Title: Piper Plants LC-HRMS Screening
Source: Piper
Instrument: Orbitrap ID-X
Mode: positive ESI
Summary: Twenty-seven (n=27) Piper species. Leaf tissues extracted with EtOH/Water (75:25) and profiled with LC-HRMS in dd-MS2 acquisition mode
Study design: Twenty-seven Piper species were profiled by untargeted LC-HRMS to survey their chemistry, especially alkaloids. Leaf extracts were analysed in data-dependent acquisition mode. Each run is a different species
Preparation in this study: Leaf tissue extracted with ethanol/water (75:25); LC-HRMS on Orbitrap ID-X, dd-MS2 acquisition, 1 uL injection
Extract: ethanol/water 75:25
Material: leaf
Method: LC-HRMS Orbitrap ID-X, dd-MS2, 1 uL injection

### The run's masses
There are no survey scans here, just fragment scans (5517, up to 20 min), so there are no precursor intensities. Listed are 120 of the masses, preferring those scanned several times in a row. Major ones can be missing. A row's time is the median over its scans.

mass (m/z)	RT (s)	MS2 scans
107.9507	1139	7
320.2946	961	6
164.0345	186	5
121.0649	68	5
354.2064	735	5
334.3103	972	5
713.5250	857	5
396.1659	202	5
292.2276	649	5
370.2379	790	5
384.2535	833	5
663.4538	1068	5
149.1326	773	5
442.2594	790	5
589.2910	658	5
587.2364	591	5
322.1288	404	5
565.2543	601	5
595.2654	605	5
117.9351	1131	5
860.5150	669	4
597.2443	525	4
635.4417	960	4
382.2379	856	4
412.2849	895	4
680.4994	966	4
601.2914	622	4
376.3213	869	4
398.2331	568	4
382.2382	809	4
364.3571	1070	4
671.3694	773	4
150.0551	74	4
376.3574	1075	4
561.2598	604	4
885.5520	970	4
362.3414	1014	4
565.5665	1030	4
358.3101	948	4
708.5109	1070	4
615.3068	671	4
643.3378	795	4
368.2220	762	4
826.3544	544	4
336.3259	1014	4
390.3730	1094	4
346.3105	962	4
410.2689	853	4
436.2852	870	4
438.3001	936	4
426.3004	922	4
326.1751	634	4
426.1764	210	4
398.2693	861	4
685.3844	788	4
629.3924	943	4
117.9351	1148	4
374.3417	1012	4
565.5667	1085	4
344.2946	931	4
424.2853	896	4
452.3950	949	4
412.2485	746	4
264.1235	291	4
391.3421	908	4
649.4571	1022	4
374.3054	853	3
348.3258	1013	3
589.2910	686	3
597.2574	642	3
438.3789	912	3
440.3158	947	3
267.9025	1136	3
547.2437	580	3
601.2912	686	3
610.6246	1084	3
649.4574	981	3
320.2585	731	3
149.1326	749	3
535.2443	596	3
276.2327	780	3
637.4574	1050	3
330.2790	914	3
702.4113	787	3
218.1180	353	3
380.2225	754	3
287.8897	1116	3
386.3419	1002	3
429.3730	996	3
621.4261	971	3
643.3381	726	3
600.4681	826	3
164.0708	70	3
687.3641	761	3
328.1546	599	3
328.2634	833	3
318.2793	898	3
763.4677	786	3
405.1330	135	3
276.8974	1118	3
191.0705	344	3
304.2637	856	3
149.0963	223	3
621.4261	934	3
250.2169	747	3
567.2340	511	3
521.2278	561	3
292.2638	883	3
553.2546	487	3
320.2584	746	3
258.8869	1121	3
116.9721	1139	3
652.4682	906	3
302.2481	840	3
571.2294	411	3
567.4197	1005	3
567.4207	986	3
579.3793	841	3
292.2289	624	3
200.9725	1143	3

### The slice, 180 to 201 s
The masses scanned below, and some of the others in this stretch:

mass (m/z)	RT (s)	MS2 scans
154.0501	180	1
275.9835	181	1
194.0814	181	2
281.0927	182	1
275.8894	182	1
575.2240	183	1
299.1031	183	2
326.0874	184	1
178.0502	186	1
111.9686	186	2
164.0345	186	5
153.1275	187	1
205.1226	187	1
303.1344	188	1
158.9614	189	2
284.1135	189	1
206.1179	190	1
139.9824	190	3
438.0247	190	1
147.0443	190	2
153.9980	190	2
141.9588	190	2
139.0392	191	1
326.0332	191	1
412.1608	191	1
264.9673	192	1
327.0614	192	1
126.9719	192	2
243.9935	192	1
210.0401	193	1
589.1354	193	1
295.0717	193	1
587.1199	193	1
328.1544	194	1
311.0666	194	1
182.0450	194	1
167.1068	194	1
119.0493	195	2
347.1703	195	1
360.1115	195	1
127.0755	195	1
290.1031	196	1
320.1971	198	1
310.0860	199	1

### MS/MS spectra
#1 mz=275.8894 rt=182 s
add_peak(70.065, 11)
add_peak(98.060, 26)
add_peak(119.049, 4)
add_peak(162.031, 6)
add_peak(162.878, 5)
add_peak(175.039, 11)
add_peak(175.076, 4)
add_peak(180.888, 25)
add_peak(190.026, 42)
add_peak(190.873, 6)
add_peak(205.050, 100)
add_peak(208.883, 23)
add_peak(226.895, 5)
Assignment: Small ions: 70.065 C4H8N+. No formula scored well. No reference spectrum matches.

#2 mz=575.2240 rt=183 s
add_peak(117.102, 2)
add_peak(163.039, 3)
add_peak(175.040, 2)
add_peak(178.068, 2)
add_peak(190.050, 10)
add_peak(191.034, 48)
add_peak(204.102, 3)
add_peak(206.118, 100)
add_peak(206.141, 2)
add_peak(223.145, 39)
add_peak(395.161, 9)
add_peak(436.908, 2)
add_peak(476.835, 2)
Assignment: Ranked ion formulas (unconfirmed): C28H35N2O11+, score 0.42. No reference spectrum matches.

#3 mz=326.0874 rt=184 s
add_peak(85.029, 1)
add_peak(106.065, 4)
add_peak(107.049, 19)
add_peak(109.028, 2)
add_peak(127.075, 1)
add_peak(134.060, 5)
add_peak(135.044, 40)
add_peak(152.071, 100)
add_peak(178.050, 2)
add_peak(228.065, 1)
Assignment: Tentative composition C14H16NO8+. Estimated probability 0.79.
Annotated peaks:
  m/z 152.071 C8H10NO2+
  m/z 135.044 C8H7O2+
  m/z 134.060 C8H8NO+
  m/z 107.049 C7H7O+
  m/z 106.065 C7H8N+

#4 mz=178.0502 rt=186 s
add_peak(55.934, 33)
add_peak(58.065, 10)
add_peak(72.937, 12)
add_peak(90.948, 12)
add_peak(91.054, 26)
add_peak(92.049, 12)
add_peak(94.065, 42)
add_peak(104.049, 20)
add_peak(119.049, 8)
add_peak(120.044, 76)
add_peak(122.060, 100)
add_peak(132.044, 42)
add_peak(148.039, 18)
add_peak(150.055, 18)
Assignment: The ion is C9H8NO3+. Estimated probability 1.00.
Annotated peaks:
  m/z 150.055 C8H8NO2+ (loss of CO)
  m/z 148.039 C8H6NO2+ (loss of CH2O)
  m/z 132.044 C8H6NO+ (loss of CH2O2)
  m/z 122.060 C7H8NO+ (loss of C2O2)
  m/z 120.044 C7H6NO+ (loss of C2H2O2)
  m/z 119.049 C8H7O+ (loss of CHNO2)
  m/z 104.049 C7H6N+ (loss of C2H2O3)
  m/z 94.065 C6H8N+ (loss of C3O3)
  m/z 92.049 C6H6N+ (loss of C3H2O3)
  m/z 91.054 C7H7+ (loss of C2HNO3)

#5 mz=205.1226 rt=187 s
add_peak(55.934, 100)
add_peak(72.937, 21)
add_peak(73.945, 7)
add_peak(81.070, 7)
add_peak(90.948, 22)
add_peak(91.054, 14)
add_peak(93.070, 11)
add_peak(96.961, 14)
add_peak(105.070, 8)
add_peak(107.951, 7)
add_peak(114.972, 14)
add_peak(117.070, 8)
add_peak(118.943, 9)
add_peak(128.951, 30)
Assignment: The ion is C13H17O2+. This scan alone may not settle the call. Some main peaks are unassigned, so the spectrum may be mixed.

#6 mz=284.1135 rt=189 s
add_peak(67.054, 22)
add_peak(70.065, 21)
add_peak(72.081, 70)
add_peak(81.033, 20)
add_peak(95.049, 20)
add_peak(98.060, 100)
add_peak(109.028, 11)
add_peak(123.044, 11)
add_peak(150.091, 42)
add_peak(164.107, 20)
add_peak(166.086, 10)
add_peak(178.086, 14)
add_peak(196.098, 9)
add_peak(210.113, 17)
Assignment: Tentative composition C13H18NO6+. Estimated probability 0.61.
Chance of each structure for C13H17NO6 [M+H]+:
  2-[3-(furan-2-yl)propanoylamino]hexanedioic acid, O=C(O)CCCC(NC(=O)CCc1ccco1)C(=O)O: 0.09
  C=CCC1(C(=O)O)CC2OCC3OC(=O)N(C)C3C2O1: 0.03
  something else: 0.88
Annotated peaks:
  m/z 210.113 C11H16NO3+ (loss of C2H2O3)
  m/z 196.098 C10H14NO3+ (loss of C3H4O3)
  m/z 178.086 C10H12NO2+
  m/z 166.086 C9H12NO2+
  m/z 164.107 C10H14NO+
  m/z 150.091 C9H12NO+
  m/z 123.044 C7H7O2+
  m/z 109.028 C6H5O2+
  m/z 98.060 C5H8NO+
  m/z 95.049 C6H7O+
  m/z 81.033 C5H5O+
  m/z 72.081 C4H10N+
  m/z 70.065 C4H8N+
  m/z 67.054 C5H7+

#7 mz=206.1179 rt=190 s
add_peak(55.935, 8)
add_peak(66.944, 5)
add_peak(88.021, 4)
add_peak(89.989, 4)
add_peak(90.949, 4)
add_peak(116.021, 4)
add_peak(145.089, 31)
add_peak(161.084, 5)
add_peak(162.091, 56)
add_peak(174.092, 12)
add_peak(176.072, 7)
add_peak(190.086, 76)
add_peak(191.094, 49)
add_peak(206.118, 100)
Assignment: Neutral formula C12H15NO2 ([M+H]+); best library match Dehydrosalsolidine, SMILES COc1cc2c(cc1OC)C(C)=NCC2. Belongs to Organoheterocyclic compounds > Dihydroisoquinolines.
Annotated peaks:
  m/z 206.118 C12H16NO2+ (precursor)
  m/z 191.094 C11H13NO2+•
  m/z 190.086 C11H12NO2+ (loss of CH4)
  m/z 174.092 C11H12NO+ (loss of CH4O)
  m/z 162.091 C10H12NO+ (loss of C2H4O)
  m/z 145.089 C10H11N+•

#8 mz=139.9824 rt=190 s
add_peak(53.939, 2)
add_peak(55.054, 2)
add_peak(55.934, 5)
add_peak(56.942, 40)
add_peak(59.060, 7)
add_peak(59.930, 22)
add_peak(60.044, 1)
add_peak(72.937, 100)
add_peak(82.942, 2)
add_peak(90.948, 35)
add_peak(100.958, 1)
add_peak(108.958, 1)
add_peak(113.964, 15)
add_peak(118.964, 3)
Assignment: Likely inorganic or metal-containing ion. Estimated probability 0.80.

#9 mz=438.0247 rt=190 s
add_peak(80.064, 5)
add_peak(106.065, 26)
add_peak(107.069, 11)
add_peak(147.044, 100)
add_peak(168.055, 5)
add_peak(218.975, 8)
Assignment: Ranked ion formulas (unconfirmed): C16H12N3O10S+, score 0.55. Assuming C16H12N3O10S+: peaks explained: 168.055 C10H6N3+, 147.044 C9H7O2+. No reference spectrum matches.

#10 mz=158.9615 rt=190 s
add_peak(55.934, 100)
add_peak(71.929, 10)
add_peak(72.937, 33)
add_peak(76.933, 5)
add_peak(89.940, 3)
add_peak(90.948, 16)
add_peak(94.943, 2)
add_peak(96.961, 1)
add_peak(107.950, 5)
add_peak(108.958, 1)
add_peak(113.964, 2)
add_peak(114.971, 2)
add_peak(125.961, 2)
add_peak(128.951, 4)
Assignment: Likely salt cluster ion. Estimated probability 0.80.

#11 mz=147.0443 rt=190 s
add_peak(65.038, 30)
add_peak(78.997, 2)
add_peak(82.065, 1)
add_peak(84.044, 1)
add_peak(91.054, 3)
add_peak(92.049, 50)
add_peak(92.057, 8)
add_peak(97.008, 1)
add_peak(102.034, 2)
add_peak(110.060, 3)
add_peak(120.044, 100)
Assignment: The ion is C9H7O2+. This ion alone may not settle the call. Some main peaks are unassigned, so the spectrum may be mixed.

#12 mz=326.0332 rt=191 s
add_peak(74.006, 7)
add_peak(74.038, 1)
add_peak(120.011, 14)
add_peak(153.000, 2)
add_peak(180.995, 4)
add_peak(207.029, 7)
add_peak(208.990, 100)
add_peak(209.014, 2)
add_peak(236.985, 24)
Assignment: Likely formula C13H11NO7S ([M+H]+, ion C13H12NO7S+). Estimated probability 0.97. Likely class: Carboxylic acids and derivatives.
Chance of each structure for C13H11NO7S [M+H]+:
  NC(CSC1C(=O)C(=O)c2c(O)ccc(O)c2C1=O)C(=O)O (in silico): 0.11
  something else: 0.89
Annotated peaks:
  m/z 208.990 C9H5O4S+
  m/z 207.029 C10H7O5+
  m/z 120.011 C3H6NO2S+
  m/z 74.006 C2H4NS+

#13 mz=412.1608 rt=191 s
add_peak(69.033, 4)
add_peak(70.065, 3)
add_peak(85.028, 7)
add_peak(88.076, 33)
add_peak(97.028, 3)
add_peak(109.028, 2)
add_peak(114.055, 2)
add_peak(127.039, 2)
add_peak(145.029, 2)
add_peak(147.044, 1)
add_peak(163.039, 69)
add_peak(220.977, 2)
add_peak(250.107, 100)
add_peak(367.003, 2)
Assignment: Tentative composition C19H26NO9+. Estimated probability 0.70.
Annotated peaks:
  m/z 250.107 C13H16NO4+
  m/z 163.039 C9H7O3+
  m/z 88.076 C4H10NO+
  m/z 85.028 C4H5O2+

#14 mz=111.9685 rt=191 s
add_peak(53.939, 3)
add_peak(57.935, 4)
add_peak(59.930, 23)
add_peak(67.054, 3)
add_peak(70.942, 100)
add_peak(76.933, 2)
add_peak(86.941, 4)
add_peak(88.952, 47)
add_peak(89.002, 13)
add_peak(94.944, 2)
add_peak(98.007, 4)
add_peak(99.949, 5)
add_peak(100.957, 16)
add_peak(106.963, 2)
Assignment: Likely inorganic or metal-containing ion. Estimated probability 0.80.

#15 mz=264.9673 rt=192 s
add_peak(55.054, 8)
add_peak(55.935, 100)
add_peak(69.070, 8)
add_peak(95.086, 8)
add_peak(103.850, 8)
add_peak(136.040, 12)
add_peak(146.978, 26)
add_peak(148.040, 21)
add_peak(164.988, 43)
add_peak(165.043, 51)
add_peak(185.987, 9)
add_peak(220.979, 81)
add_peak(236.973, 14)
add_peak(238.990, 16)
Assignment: Precursor loses CO to 236.973. Small ions: 55.054 C4H7+. No formula scored well. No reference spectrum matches.

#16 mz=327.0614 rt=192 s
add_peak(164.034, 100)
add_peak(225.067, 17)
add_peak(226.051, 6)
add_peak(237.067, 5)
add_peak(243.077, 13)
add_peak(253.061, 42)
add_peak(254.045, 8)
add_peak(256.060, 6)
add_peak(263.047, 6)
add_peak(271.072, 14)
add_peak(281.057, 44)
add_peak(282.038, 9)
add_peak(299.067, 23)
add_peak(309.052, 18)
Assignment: The ion is C16H11N2O6+. Estimated probability 0.93.
Annotated peaks:
  m/z 299.067 C15H11N2O5+ (loss of CO)
  m/z 281.057 C15H9N2O4+ (loss of CH2O2)
  m/z 271.072 C14H11N2O4+ (loss of C2O2)
  m/z 256.060 C14H10NO4+ (loss of C2HNO2)
  m/z 254.045 C14H8NO4+ (loss of C2H3NO2)
  m/z 253.061 C14H9N2O3+ (loss of C2H2O3)
  m/z 243.077 C13H11N2O3+ (loss of C3O3)
  m/z 225.067 C13H9N2O2+
  m/z 164.034 C8H6NO3+

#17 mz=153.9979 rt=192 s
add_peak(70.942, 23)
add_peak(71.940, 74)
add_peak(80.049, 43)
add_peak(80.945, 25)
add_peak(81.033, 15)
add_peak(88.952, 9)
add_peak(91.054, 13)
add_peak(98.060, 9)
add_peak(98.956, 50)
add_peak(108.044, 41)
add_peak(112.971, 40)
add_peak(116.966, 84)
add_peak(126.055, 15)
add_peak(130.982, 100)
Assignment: Likely inorganic or metal-containing ion. Estimated probability 0.80.

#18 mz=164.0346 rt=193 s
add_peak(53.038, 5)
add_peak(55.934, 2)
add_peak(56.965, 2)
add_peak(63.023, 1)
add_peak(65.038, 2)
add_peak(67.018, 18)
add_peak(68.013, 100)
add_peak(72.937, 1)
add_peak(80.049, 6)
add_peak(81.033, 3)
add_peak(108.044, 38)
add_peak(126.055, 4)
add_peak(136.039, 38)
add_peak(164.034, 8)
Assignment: The ion is C8H6NO3+. Estimated probability 1.00.
Annotated peaks:
  m/z 164.034 C8H6NO3+ (precursor)
  m/z 136.039 C7H6NO2+ (loss of CO)
  m/z 108.044 C6H6NO+ (loss of C2O2)
  m/z 80.049 C5H6N+ (loss of C3O3)
  m/z 68.013 C3H2NO+ (loss of C5H4O2)
  m/z 67.018 C4H3O+ (loss of C4H3NO2)

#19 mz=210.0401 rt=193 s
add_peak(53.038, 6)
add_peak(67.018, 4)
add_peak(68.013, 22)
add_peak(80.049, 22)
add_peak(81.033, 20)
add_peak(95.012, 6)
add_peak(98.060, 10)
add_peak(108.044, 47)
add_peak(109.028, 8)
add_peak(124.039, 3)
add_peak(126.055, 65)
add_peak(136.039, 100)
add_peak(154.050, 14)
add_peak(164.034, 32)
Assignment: Likely formula C9H7NO5 ([M+H]+, ion C9H8NO5+). Estimated probability 0.75.
Annotated peaks:
  m/z 164.034 C8H6NO3+ (loss of CH2O2)
  m/z 154.050 C7H8NO3+ (loss of C2O2)
  m/z 136.039 C7H6NO2+ (loss of C2H2O3)
  m/z 126.055 C6H8NO2+ (loss of C3O3)
  m/z 109.028 C6H5O2+
  m/z 108.044 C6H6NO+
  m/z 95.012 C5H3O2+
  m/z 81.033 C5H5O+
  m/z 80.049 C5H6N+
  m/z 68.013 C3H2NO+
  m/z 67.018 C4H3O+
  m/z 53.038 C4H5+

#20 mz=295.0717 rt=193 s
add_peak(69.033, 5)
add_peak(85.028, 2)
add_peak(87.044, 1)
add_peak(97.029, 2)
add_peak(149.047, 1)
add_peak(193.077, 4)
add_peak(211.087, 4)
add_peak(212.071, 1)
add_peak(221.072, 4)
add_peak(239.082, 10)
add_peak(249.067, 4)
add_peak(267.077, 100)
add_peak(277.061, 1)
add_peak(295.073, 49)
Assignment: Likely formula C16H10N2O4 ([M+H]+, ion C16H11N2O4+).

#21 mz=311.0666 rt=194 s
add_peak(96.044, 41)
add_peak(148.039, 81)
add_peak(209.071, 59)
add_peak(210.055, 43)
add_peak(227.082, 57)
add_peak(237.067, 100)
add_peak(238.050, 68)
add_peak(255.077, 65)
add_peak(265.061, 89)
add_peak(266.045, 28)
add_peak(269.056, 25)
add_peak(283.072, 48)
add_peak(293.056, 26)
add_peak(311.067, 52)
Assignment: Likely formula C16H10N2O5 ([M+H]+, ion C16H11N2O5+). Estimated probability 0.77.
Annotated peaks:
  m/z 311.067 C16H11N2O5+ (precursor)
  m/z 293.056 C16H9N2O4+ (loss of H2O)
  m/z 283.072 C15H11N2O4+ (loss of CO)
  m/z 269.056 C14H9N2O4+ (loss of C2H2O)
  m/z 266.045 C15H8NO4+ (loss of CH3NO)
  m/z 265.061 C15H9N2O3+ (loss of CH2O2)
  m/z 255.077 C14H11N2O3+ (loss of C2O2)
  m/z 238.050 C14H8NO3+ (loss of C2H3NO2)
  m/z 237.067 C14H9N2O2+ (loss of C2H2O3)
  m/z 227.082 C13H11N2O2+ (loss of C3O3)
  m/z 210.055 C13H8NO2+
  m/z 209.071 C13H9N2O+
  m/z 148.039 C8H6NO2+

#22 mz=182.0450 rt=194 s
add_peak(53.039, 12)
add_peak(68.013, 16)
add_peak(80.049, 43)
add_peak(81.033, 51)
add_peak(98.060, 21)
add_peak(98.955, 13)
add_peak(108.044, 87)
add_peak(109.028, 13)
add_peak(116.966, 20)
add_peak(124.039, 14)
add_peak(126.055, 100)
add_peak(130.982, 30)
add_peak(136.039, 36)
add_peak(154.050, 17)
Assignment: Likely formula C8H7NO4 ([M+H]+, ion C8H8NO4+). Estimated probability 0.84.
Chance of each structure for C8H7NO4 [M+H]+:
  O=C1Nc2ccc(O)cc2OC1O: 0.23
  something else: 0.77
Annotated peaks:
  m/z 154.050 C7H8NO3+ (loss of CO)
  m/z 136.039 C7H6NO2+ (loss of CH2O2)
  m/z 126.055 C6H8NO2+ (loss of C2O2)
  m/z 124.039 C6H6NO2+ (loss of C2H2O2)
  m/z 109.028 C6H5O2+ (loss of C2H3NO2)
  m/z 108.044 C6H6NO+ (loss of C2H2O3)
  m/z 98.060 C5H8NO+ (loss of C3O3)
  m/z 81.033 C5H5O+
  m/z 80.049 C5H6N+
  m/z 68.013 C3H2NO+
  m/z 53.039 C4H5+

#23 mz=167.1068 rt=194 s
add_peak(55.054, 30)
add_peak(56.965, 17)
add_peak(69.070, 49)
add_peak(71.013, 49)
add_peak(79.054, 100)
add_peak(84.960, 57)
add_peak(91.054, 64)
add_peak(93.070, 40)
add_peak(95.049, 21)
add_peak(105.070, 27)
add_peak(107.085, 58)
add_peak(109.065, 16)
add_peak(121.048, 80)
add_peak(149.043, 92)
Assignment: Likely formula C10H14O2 ([M+H]+, ion C10H15O2+). Estimated probability 1.00.
Chance of each structure for C10H14O2 [M+H]+:
  C=C(C)C1CC(=O)C2(C)OC2C1: 0.17
  4-methyl-6-oxaspiro[4.5]dec-7-en-9-one, CC1CCCC12CC(=O)C=CO2: 0.05
  8,8-dimethylbicyclo[3.2.1]octane-2,4-dione, CC1(C)C2CCC1C(=O)CC2=O: 0.05
  Nepetalactone, CC1=COC(=O)C2C(C)CCC12: 0.03
  something else: 0.70
Annotated peaks:
  m/z 109.065 C7H9O+ (loss of C3H6O)
  m/z 107.085 C8H11+ (loss of C2H4O2)
  m/z 105.070 C8H9+ (loss of C2H6O2)
  m/z 95.049 C6H7O+ (loss of C4H8O)
  m/z 93.070 C7H9+ (loss of C3H6O2)
  m/z 91.054 C7H7+ (loss of C3H8O2)
  m/z 79.054 C6H7+ (loss of C4H8O2)
  m/z 71.013 C3H3O2+ (loss of C7H12)
  m/z 69.070 C5H9+ (loss of C5H6O2)
  m/z 55.054 C4H7+

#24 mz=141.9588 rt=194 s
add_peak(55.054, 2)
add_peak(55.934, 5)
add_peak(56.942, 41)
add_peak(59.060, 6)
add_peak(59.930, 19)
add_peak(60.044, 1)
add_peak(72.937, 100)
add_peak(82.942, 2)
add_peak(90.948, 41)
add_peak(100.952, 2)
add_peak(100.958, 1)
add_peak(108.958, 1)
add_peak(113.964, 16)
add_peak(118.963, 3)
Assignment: Likely inorganic or metal-containing ion. Estimated probability 0.80.

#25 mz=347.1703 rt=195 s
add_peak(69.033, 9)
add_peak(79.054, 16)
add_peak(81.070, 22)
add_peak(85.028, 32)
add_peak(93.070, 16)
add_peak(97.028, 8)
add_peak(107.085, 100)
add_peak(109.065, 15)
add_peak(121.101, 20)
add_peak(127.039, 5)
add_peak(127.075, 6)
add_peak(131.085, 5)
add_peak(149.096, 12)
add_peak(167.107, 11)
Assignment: The ion is C16H27O8+. Estimated probability 1.00.
Annotated peaks:
  m/z 167.107 C10H15O2+
  m/z 149.096 C10H13O+
  m/z 131.085 C10H11+
  m/z 127.075 C7H11O2+
  m/z 127.039 C6H7O3+
  m/z 121.101 C9H13+
  m/z 109.065 C7H9O+
  m/z 107.085 C8H11+
  m/z 97.028 C5H5O2+
  m/z 93.070 C7H9+
  m/z 85.028 C4H5O2+
  m/z 81.070 C6H9+
  m/z 79.054 C6H7+
  m/z 69.033 C4H5O+

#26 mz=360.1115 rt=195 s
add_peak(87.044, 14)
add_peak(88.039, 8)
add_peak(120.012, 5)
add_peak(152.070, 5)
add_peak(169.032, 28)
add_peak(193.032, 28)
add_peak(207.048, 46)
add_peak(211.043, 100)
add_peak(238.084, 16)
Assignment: Likely calcium adduct ion: CaC17H22NO5+. Estimated probability 0.52.

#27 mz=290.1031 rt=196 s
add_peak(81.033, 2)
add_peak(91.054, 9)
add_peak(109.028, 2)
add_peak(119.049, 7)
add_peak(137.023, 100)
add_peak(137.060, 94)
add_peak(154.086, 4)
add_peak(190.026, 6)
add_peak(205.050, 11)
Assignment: The ion is C15H16NO5+. Estimated probability 1.00.
Annotated peaks:
  m/z 205.050 C11H9O4+ (loss of C4H7NO)
  m/z 137.060 C8H9O2+
  m/z 137.023 C7H5O3+
  m/z 119.049 C8H7O+
  m/z 91.054 C7H7+

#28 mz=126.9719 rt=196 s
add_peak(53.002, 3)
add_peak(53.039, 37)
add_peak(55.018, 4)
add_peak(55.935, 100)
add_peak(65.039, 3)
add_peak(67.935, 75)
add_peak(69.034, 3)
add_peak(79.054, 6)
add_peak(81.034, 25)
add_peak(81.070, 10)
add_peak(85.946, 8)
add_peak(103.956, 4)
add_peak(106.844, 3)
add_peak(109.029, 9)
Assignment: Likely iron adduct ion: FeC3H5NO+. Estimated probability 0.97.

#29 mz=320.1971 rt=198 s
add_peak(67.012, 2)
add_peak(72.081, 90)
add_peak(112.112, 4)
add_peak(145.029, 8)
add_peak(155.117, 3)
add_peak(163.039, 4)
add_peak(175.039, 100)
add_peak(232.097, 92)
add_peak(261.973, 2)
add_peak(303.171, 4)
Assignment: Likely formula C17H25N3O3 ([M+H]+, ion C17H26N3O3+). Estimated probability 0.98.
Chance of each structure for C17H25N3O3 [M+H]+:
  NCCCNCCCCNC(=O)C=Cc1ccc2c(c1)OCO2 (in silico): 0.16
  something else: 0.84
Annotated peaks:
  m/z 232.097 C13H14NO3+ (loss of C4H12N2)
  m/z 175.039 C10H7O3+
  m/z 163.039 C9H7O3+
  m/z 145.029 C9H5O2+
  m/z 112.112 C7H14N+
  m/z 72.081 C4H10N+

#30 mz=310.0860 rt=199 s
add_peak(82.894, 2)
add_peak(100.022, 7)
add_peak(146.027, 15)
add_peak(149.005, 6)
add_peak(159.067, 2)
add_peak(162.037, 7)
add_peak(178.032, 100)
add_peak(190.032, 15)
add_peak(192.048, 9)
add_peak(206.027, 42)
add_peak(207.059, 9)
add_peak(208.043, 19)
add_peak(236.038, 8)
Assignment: Likely formula C13H15N3O4S ([M+H]+, ion C13H16N3O4S+). Estimated probability 0.76.
Annotated peaks:
  m/z 236.038 C11H10NO3S+ (loss of C2H6N2O)
  m/z 208.043 C10H10NO2S+
  m/z 207.059 C10H11N2OS+
  m/z 206.027 C10H8NO2S+
  m/z 192.048 C10H10NOS+
  m/z 190.032 C10H8NOS+
  m/z 178.032 C9H8NOS+
  m/z 162.037 C9H8NS+
  m/z 149.005 C8H5OS+
  m/z 146.027 C5H8NO2S+
  m/z 100.022 C4H6NS+

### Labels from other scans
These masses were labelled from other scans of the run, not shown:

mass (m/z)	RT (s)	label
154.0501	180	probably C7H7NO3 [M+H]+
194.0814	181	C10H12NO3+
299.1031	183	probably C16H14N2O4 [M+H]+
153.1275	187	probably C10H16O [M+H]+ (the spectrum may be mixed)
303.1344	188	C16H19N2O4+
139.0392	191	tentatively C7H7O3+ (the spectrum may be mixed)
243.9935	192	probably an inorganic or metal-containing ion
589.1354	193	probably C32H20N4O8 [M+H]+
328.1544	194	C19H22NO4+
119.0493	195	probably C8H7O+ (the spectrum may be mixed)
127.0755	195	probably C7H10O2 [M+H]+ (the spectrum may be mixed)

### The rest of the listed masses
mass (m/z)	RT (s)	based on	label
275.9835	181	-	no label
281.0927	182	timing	probably [M+H-H2O]+ of the molecule that gives 299.1031 (C16H14N2O4)
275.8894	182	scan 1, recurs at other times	no label (perhaps background, or a peak's tail)
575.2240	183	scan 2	no label
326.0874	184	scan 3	tentatively C14H16NO8+
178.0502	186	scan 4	C9H8NO3+
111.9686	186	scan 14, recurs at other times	probably an inorganic or metal-containing ion (perhaps background, or a peak's tail)
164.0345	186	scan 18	C8H6NO3+
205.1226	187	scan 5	probably C13H17O2+ (the spectrum may be mixed)
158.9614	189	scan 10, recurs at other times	probably a salt cluster ion (perhaps background, or a peak's tail)
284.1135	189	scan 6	tentatively C13H18NO6+
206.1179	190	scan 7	putatively Dehydrosalsolidine, C12H15NO2 [M+H]+
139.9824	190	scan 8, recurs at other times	probably an inorganic or metal-containing ion (perhaps background, or a peak's tail)
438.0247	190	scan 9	no label
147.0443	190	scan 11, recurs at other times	probably C9H7O2+ (the spectrum may be mixed) (perhaps background, or a peak's tail)
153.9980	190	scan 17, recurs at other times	probably an inorganic or metal-containing ion (perhaps background, or a peak's tail)
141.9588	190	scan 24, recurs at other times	probably an inorganic or metal-containing ion (perhaps background, or a peak's tail)
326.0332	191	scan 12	probably C13H11NO7S [M+H]+
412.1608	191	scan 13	tentatively C19H26NO9+
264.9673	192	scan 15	no label
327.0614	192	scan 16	C16H11N2O6+
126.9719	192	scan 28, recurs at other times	probably an iron adduct ion (perhaps background, or a peak's tail)
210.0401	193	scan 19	probably C9H7NO5 [M+H]+
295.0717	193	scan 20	probably C16H10N2O4 [M+H]+
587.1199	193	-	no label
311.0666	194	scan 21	probably C16H10N2O5 [M+H]+
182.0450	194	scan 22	probably C8H7NO4 [M+H]+
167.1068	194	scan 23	probably C10H14O2 [M+H]+
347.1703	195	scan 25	C16H27O8+
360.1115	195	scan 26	probably a calcium adduct ion
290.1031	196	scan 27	C15H16NO5+
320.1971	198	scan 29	probably C17H25N3O3 [M+H]+
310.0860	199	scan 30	probably C13H15N3O4S [M+H]+

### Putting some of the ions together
- At 183 s, 2 masses probably come from one molecule, C16H14N2O4: 299.1031 [M+H]+ and 281.0927 [M+H-H2O]+.